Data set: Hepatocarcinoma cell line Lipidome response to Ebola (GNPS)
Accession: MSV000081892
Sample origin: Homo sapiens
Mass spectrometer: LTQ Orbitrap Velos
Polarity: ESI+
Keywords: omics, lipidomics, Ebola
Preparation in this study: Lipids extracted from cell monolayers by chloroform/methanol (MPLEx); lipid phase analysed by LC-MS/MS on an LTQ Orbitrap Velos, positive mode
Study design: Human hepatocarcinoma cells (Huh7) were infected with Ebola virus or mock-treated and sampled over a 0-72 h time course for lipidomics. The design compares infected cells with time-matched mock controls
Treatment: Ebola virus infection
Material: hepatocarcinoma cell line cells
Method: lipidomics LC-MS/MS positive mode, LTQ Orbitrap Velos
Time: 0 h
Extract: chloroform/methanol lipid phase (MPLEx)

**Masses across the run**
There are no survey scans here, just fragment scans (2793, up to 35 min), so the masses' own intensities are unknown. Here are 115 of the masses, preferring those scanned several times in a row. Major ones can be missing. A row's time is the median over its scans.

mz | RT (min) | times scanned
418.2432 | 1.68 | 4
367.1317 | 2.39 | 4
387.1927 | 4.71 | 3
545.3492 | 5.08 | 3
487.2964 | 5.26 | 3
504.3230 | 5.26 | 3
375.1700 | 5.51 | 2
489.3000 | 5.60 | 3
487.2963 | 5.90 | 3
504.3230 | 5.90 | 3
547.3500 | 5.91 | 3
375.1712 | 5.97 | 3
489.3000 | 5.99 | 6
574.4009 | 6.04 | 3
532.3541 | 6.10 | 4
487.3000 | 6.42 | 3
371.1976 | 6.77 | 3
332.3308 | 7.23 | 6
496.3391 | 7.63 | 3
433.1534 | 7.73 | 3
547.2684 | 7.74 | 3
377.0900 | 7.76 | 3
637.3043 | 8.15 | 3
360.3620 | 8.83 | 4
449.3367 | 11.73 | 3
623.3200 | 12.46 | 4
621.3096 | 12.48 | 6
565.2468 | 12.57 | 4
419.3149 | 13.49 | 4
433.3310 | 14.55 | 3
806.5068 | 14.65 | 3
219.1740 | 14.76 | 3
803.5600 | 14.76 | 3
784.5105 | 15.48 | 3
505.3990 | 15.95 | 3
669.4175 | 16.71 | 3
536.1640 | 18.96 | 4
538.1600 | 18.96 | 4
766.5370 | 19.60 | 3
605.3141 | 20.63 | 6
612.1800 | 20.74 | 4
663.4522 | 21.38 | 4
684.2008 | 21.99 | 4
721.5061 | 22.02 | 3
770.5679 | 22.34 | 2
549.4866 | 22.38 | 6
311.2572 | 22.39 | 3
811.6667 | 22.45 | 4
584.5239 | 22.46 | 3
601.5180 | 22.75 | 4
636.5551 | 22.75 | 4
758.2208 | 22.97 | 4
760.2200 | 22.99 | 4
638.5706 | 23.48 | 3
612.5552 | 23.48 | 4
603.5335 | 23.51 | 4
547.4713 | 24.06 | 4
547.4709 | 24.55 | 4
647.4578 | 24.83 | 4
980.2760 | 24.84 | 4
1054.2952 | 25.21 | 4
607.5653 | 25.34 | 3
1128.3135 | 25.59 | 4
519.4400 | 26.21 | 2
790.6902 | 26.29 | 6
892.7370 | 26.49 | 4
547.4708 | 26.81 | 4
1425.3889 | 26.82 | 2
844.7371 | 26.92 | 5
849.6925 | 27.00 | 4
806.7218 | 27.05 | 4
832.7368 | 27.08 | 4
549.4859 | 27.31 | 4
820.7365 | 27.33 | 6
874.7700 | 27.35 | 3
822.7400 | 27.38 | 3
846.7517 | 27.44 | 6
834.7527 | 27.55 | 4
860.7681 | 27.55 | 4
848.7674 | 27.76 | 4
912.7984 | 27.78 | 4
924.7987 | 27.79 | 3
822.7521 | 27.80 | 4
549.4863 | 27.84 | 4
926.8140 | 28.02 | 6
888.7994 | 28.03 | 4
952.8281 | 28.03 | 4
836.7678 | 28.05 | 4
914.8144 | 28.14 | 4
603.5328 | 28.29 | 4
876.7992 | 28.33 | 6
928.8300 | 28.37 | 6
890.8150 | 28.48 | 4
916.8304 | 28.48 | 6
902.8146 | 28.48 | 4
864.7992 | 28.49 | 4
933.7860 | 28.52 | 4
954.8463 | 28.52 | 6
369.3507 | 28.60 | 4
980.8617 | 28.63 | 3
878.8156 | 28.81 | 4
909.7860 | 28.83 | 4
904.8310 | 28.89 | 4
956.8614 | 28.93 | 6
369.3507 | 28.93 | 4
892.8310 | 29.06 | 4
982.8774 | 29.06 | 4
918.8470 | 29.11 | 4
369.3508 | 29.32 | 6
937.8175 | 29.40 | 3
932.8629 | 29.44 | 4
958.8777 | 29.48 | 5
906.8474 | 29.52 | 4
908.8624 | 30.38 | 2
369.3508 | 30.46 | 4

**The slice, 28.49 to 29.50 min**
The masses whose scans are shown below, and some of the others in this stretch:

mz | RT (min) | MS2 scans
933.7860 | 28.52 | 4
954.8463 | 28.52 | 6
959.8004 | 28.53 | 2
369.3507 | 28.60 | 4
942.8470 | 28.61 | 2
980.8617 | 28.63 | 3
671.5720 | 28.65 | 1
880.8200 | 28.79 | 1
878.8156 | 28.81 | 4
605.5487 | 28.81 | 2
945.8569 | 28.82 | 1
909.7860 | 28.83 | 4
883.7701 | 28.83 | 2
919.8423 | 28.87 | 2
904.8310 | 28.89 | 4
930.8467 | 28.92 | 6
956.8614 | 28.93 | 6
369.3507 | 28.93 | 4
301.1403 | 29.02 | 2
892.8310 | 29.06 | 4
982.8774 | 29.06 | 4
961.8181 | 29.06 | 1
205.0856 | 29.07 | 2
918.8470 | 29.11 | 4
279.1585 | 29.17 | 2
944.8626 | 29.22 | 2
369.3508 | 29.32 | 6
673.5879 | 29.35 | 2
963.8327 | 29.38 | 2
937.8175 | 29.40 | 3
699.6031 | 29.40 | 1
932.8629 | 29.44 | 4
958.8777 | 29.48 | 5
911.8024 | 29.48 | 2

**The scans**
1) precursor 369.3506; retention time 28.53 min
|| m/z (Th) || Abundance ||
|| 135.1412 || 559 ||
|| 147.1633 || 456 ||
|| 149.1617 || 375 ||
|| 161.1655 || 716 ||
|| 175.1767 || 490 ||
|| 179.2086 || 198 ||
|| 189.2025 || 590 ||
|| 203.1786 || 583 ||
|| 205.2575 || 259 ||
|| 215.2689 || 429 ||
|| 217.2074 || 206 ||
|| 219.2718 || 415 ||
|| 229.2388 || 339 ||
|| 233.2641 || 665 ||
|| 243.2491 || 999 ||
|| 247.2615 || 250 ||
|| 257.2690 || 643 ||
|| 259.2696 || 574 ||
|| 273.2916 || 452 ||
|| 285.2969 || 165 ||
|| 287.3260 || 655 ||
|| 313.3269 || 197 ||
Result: Composition C27H45+; not identified further. A better scan would help confirm this. Some main peaks are unassigned, so the spectrum may be mixed.

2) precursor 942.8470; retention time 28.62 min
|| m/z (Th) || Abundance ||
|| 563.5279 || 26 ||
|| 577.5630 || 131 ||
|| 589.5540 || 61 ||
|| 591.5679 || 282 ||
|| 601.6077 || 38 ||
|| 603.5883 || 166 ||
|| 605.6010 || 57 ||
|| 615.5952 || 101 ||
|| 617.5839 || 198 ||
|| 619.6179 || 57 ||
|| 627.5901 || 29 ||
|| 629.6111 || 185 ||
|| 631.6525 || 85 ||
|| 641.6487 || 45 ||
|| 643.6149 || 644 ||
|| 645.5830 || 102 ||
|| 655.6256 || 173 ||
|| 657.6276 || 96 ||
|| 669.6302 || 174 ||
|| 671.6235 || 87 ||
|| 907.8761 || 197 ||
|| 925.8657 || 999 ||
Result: Ion formula probably C60H112NO6+.

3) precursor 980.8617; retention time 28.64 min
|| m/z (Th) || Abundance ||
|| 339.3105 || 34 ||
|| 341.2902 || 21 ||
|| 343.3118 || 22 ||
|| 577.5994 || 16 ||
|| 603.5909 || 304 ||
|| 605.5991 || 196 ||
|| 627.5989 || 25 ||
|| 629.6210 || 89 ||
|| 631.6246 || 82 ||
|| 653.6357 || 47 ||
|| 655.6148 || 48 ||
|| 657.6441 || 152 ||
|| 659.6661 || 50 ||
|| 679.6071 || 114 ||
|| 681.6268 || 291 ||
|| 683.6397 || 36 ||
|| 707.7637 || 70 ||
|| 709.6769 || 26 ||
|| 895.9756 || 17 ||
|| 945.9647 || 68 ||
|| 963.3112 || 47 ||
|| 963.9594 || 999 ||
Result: Ion formula probably C63H114NO6+.

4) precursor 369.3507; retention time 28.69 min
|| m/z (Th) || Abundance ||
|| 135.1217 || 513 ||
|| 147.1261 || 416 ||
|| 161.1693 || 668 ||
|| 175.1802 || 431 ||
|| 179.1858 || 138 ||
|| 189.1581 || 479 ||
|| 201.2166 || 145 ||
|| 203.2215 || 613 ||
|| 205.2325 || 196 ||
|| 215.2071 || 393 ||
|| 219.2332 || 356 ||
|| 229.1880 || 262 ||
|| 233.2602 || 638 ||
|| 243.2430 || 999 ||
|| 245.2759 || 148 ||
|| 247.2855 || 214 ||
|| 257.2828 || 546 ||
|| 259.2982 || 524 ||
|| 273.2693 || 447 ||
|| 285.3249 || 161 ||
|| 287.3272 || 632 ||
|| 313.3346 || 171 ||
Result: Composition C27H45+; not identified further. A better scan would help confirm this. Some main peaks are unassigned, so the spectrum may be mixed.

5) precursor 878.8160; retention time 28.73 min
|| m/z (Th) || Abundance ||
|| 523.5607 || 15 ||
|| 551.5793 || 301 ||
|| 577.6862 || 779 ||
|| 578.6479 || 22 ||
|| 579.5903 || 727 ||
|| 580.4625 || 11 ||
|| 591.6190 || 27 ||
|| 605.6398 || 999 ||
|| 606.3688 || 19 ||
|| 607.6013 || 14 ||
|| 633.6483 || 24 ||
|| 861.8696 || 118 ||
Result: Ion formula probably C55H108NO6+. A better scan would help confirm this.

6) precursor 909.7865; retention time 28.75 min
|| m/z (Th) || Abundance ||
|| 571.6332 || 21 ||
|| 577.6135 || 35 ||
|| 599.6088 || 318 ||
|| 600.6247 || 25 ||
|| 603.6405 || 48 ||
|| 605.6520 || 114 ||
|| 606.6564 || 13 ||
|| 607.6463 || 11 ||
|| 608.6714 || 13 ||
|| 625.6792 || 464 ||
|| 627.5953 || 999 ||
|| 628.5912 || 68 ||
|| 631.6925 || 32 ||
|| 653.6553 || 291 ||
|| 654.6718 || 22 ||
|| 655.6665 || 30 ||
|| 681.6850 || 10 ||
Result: Composition C57H106NaO6+; not identified further. A better scan would help confirm this.

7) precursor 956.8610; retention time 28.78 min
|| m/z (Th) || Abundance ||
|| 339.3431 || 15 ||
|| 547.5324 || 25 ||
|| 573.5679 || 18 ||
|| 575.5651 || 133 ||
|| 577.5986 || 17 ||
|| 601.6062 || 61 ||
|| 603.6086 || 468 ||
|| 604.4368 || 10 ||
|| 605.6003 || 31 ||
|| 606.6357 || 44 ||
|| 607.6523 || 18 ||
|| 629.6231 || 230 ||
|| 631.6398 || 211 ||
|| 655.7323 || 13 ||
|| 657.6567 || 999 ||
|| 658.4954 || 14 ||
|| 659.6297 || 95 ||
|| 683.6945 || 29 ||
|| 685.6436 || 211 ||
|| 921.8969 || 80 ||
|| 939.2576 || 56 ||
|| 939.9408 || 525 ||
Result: Ion C61H114NO6+, likely [M+NH4]+ of C61H110O6; structure open. Confidence 0.93. Likely class: Glycerolipids. A better scan would help confirm this.
Fragment ions:
- 657.6567 = C45H85O2+
- 631.6398 = C43H83O2+
- 629.6231 = C43H81O2+
- 603.6086 = C41H79O2+

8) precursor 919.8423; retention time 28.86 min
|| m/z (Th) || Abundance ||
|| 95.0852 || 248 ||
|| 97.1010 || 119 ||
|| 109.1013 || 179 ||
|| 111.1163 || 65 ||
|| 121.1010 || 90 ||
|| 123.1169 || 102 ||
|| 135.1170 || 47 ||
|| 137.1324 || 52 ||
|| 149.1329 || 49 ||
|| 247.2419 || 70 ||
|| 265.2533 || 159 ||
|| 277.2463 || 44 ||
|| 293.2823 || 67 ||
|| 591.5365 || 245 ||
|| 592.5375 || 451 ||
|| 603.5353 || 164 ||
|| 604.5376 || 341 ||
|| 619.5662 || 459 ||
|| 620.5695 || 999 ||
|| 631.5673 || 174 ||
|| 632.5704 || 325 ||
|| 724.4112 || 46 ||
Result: Ion formula probably C57H111N2O6+. This ion alone may not settle the call. Confidence 0.61.
Fragment ions:
- 631.5673 = C41H75O4+
- 619.5662 = C40H75O4+
- 603.5353 = C39H71O4+
- 591.5365 = C38H71O4+
- 265.2533 = C18H33O+
- 247.2419 = C18H31+
- 149.1329 = C11H17+
- 137.1324 = C10H17+
- 135.1170 = C10H15+
- 123.1169 = C9H15+
- 121.1010 = C9H13+
- 111.1163 = C8H15+
- 109.1013 = C8H13+
- 97.1010 = C7H13+
- 95.0852 = C7H11+

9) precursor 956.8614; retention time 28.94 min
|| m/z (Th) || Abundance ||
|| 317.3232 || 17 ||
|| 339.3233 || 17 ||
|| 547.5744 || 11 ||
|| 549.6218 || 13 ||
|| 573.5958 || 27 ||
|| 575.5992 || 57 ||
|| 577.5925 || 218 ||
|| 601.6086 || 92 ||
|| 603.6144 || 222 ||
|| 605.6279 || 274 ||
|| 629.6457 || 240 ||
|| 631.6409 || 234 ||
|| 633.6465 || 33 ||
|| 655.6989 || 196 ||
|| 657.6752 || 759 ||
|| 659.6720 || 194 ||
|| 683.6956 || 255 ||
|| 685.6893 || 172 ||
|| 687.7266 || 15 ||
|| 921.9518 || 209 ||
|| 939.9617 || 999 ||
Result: Ion formula probably C61H114NO6+. A better scan would help confirm this.

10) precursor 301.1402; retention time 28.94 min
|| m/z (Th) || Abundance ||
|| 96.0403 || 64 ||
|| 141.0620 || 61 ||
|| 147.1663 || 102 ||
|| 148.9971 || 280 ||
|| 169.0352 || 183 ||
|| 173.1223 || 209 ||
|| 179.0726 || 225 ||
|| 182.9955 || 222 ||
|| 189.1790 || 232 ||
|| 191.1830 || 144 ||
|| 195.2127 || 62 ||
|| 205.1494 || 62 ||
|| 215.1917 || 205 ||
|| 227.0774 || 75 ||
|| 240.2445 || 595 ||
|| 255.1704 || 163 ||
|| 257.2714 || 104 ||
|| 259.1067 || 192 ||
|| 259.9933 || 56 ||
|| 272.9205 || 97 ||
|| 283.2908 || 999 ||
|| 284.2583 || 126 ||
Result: Ion formula probably C16H22NaO4+. Some main peaks are unassigned, so the spectrum may be mixed.

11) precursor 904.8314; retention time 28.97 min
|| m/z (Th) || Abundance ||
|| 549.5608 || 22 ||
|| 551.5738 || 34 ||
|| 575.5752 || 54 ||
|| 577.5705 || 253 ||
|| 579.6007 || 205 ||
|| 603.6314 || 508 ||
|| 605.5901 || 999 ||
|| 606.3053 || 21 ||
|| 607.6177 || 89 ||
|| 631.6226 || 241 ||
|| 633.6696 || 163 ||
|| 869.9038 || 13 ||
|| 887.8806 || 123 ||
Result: Composition C57H110NO6+; not identified further. A better scan would help confirm this.

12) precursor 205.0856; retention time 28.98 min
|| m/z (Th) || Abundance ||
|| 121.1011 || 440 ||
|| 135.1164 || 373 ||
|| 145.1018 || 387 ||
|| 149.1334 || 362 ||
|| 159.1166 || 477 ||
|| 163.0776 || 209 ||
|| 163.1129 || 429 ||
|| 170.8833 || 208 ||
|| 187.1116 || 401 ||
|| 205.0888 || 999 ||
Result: Ion formula probably C12H13O3+. A better scan would help confirm this.

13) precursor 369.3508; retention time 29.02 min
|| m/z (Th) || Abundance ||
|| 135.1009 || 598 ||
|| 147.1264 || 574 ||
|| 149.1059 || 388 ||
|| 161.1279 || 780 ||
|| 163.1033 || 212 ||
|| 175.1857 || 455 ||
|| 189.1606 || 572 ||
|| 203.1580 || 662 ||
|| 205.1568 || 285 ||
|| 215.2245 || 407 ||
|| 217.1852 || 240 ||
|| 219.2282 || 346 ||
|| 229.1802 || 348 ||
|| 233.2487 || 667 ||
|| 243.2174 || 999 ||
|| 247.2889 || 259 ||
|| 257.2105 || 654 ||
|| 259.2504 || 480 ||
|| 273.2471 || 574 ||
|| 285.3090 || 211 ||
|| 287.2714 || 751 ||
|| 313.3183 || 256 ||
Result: Ion formula probably C27H45+. A better scan would help confirm this. Some main peaks are unassigned, so the spectrum may be mixed.

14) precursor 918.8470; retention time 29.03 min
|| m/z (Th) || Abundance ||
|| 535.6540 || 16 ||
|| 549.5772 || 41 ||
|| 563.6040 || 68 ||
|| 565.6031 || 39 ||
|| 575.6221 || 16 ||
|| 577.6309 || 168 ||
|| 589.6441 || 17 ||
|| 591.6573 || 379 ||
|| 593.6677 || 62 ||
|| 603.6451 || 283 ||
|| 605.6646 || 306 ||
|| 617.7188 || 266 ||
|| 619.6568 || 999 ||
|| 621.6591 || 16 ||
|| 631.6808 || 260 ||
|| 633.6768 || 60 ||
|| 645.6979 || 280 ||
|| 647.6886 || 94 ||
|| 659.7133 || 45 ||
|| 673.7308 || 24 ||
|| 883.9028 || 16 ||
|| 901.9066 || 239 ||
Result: Ion formula probably C58H112NO6+.

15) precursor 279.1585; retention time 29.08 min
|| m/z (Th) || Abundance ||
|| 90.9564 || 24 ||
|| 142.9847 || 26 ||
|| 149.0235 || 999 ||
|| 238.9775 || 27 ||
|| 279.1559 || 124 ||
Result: Ion C16H23O4+, likely [M+H]+ of C16H22O4; structure open. Confidence 0.77. Likely class: Benzene and substituted derivatives.
Fragment ions:
- 279.1559 = C16H23O4+ precursor
- 149.0235 = C8H5O3+
Structure candidates for C16H22O4 [M+H]+, most likely first:
- Dibutyl phthalate, CCCCOC(=O)c1ccccc1C(=O)OCCCC (27%)
- Diisobutyl phthalate, CC(C)COC(=O)c1ccccc1C(=O)OCC(C)C (7%)
- Octyl hydrogen phthalate, CCCCCCCCOC(=O)c1ccccc1C(=O)O (7%)
- none of these (59%)

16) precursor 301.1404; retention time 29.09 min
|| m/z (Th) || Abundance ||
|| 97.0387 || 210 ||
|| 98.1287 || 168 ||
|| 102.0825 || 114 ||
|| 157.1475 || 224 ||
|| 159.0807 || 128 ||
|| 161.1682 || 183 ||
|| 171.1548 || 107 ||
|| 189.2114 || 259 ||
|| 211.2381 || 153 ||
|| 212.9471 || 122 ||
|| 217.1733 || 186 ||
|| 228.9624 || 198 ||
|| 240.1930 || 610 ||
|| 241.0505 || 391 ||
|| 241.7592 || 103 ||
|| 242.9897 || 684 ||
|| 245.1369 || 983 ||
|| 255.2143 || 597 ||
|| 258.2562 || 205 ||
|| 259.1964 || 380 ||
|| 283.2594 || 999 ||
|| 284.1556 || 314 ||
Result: Composition C16H22NaO4+; not identified further. This ion alone may not settle the call. Some main peaks are unassigned, so the spectrum may be mixed.

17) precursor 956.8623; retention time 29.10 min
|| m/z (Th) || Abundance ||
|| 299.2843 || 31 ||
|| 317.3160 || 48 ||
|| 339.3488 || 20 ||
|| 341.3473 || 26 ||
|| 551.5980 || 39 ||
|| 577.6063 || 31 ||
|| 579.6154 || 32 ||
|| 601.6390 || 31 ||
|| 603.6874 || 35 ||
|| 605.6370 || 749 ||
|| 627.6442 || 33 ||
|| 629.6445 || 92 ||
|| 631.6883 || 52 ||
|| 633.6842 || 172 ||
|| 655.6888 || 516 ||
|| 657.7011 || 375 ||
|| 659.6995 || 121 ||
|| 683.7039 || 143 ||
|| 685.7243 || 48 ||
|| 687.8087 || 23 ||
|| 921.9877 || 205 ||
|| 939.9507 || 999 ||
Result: Ion formula probably C61H114NO6+.

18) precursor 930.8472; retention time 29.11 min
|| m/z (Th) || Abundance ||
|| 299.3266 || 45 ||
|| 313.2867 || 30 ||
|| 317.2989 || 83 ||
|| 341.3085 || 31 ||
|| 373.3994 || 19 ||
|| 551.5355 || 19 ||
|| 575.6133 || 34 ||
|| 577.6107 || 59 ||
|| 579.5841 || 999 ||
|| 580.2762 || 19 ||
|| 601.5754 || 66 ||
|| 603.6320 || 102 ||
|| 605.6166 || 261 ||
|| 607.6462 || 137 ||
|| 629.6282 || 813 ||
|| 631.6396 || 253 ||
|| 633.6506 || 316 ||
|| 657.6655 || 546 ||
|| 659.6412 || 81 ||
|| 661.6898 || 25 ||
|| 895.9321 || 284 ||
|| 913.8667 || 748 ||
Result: Ion C59H112NO6+, likely [M+NH4]+ of C59H108O6; structure open.

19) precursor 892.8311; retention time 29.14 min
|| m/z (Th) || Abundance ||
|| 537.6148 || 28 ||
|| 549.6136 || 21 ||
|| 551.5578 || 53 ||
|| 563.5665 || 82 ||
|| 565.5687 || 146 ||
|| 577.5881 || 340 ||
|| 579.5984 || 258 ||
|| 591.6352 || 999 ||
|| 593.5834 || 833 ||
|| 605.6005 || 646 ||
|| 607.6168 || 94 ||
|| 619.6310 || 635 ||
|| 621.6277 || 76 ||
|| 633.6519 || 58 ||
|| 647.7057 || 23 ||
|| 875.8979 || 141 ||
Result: Ion formula probably C56H110NO6+.

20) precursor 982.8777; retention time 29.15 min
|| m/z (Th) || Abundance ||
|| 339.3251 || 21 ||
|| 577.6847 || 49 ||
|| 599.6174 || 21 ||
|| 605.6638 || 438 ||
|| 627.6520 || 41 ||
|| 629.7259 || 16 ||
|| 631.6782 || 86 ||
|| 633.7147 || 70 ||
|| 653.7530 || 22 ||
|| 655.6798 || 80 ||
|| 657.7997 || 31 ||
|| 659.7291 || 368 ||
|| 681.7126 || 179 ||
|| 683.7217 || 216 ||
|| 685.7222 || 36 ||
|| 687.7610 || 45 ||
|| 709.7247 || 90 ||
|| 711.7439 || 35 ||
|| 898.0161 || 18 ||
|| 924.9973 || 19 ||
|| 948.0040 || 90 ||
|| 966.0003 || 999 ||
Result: Ion formula probably C63H116NO6+.

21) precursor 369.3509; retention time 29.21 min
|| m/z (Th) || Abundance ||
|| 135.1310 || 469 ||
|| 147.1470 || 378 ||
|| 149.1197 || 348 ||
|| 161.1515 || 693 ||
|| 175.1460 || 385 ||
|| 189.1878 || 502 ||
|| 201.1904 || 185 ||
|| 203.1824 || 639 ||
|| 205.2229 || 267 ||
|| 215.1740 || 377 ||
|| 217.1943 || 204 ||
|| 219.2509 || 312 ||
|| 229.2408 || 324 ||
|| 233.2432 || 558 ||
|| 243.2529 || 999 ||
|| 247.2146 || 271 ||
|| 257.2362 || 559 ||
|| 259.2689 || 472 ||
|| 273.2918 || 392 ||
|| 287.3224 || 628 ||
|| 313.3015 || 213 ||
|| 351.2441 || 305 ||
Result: Ion formula probably C27H45+. A better scan would help confirm this. Some main peaks are unassigned, so the spectrum may be mixed.

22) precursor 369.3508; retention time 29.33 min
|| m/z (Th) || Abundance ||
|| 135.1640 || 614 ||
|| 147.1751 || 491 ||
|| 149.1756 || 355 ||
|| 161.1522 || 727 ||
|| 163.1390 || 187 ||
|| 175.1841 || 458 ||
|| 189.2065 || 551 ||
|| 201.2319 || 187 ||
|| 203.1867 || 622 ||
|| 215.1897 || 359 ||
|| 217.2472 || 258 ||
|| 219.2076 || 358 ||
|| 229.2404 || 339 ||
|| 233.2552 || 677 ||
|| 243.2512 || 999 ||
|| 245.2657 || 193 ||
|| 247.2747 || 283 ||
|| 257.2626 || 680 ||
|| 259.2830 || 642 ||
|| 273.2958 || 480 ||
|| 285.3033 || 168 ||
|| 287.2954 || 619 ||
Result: Composition C27H45+; not identified further. A better scan would help confirm this. Some main peaks are unassigned, so the spectrum may be mixed.

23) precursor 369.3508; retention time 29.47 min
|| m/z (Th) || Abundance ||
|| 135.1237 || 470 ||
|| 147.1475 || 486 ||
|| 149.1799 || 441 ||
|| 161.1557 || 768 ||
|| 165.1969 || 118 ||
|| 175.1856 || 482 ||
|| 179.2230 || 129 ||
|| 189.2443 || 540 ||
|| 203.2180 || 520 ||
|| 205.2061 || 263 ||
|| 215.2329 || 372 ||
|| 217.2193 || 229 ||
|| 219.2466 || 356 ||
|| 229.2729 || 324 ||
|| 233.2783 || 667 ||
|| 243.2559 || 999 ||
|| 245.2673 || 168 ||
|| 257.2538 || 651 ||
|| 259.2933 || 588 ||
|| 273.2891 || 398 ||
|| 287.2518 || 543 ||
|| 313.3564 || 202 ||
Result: Composition C27H45+; not identified further. A better scan would help confirm this. Some main peaks are unassigned, so the spectrum may be mixed.

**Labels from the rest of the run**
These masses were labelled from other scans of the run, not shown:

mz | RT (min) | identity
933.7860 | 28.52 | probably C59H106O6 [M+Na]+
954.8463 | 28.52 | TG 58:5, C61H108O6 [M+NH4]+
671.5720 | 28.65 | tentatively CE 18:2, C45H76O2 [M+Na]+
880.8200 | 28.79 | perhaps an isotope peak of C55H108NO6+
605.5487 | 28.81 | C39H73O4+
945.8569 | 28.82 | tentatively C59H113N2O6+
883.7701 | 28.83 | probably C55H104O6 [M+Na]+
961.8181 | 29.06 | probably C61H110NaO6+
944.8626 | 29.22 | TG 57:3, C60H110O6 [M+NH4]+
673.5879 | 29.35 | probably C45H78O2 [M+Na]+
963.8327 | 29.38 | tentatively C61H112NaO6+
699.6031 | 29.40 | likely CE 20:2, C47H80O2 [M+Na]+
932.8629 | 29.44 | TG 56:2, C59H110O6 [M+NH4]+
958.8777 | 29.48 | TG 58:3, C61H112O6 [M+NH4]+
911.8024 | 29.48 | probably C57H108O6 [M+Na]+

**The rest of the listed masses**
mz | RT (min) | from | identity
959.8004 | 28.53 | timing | probably [M+Na]+ of the molecule that gives 954.8463 (TG 58:5)
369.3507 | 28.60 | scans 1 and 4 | probably C27H45+ (the spectrum may be mixed)
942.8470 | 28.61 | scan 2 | tentatively C60H112NO6+
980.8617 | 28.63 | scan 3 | tentatively C63H114NO6+
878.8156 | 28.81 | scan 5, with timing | probably [M+NH4]+ of the molecule that gives 883.7701 (C55H104O6)
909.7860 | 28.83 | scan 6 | probably C57H106NaO6+
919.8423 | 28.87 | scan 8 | tentatively C57H111N2O6+
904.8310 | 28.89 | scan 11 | probably C57H110NO6+
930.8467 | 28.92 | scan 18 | probably C59H108O6 [M+NH4]+
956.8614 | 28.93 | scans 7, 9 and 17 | probably C61H110O6 [M+NH4]+
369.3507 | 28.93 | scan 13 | tentatively C27H45+ (the spectrum may be mixed)
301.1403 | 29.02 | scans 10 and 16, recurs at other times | tentatively C16H22NaO4+ (the spectrum may be mixed) (perhaps background, or a peak's tail)
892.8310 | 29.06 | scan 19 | tentatively C56H110NO6+
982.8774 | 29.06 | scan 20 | tentatively C63H116NO6+
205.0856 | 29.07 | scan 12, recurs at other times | tentatively C12H13O3+ (perhaps background, or a peak's tail)
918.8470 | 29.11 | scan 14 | tentatively C58H112NO6+
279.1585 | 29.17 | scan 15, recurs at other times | probably C16H22O4 [M+H]+ (perhaps background, or a peak's tail)
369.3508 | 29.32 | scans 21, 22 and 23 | tentatively C27H45+ (the spectrum may be mixed)
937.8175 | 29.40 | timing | probably [M+Na]+ of the molecule that gives 932.8629 (TG 56:2)

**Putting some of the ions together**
- At 28.52 min, 2 masses probably come from one molecule, TG 58:5 (C61H108O6): 954.8463 [M+NH4]+ and 959.8004 [M+Na]+.
- At 28.83 min, 2 masses probably come from one molecule, C55H104O6: 883.7701 [M+Na]+ and 878.8156 [M+NH4]+.
- At 29.44 min, 2 masses probably come from one molecule, TG 56:2 (C59H110O6): 932.8629 [M+NH4]+ and 937.8175 [M+Na]+.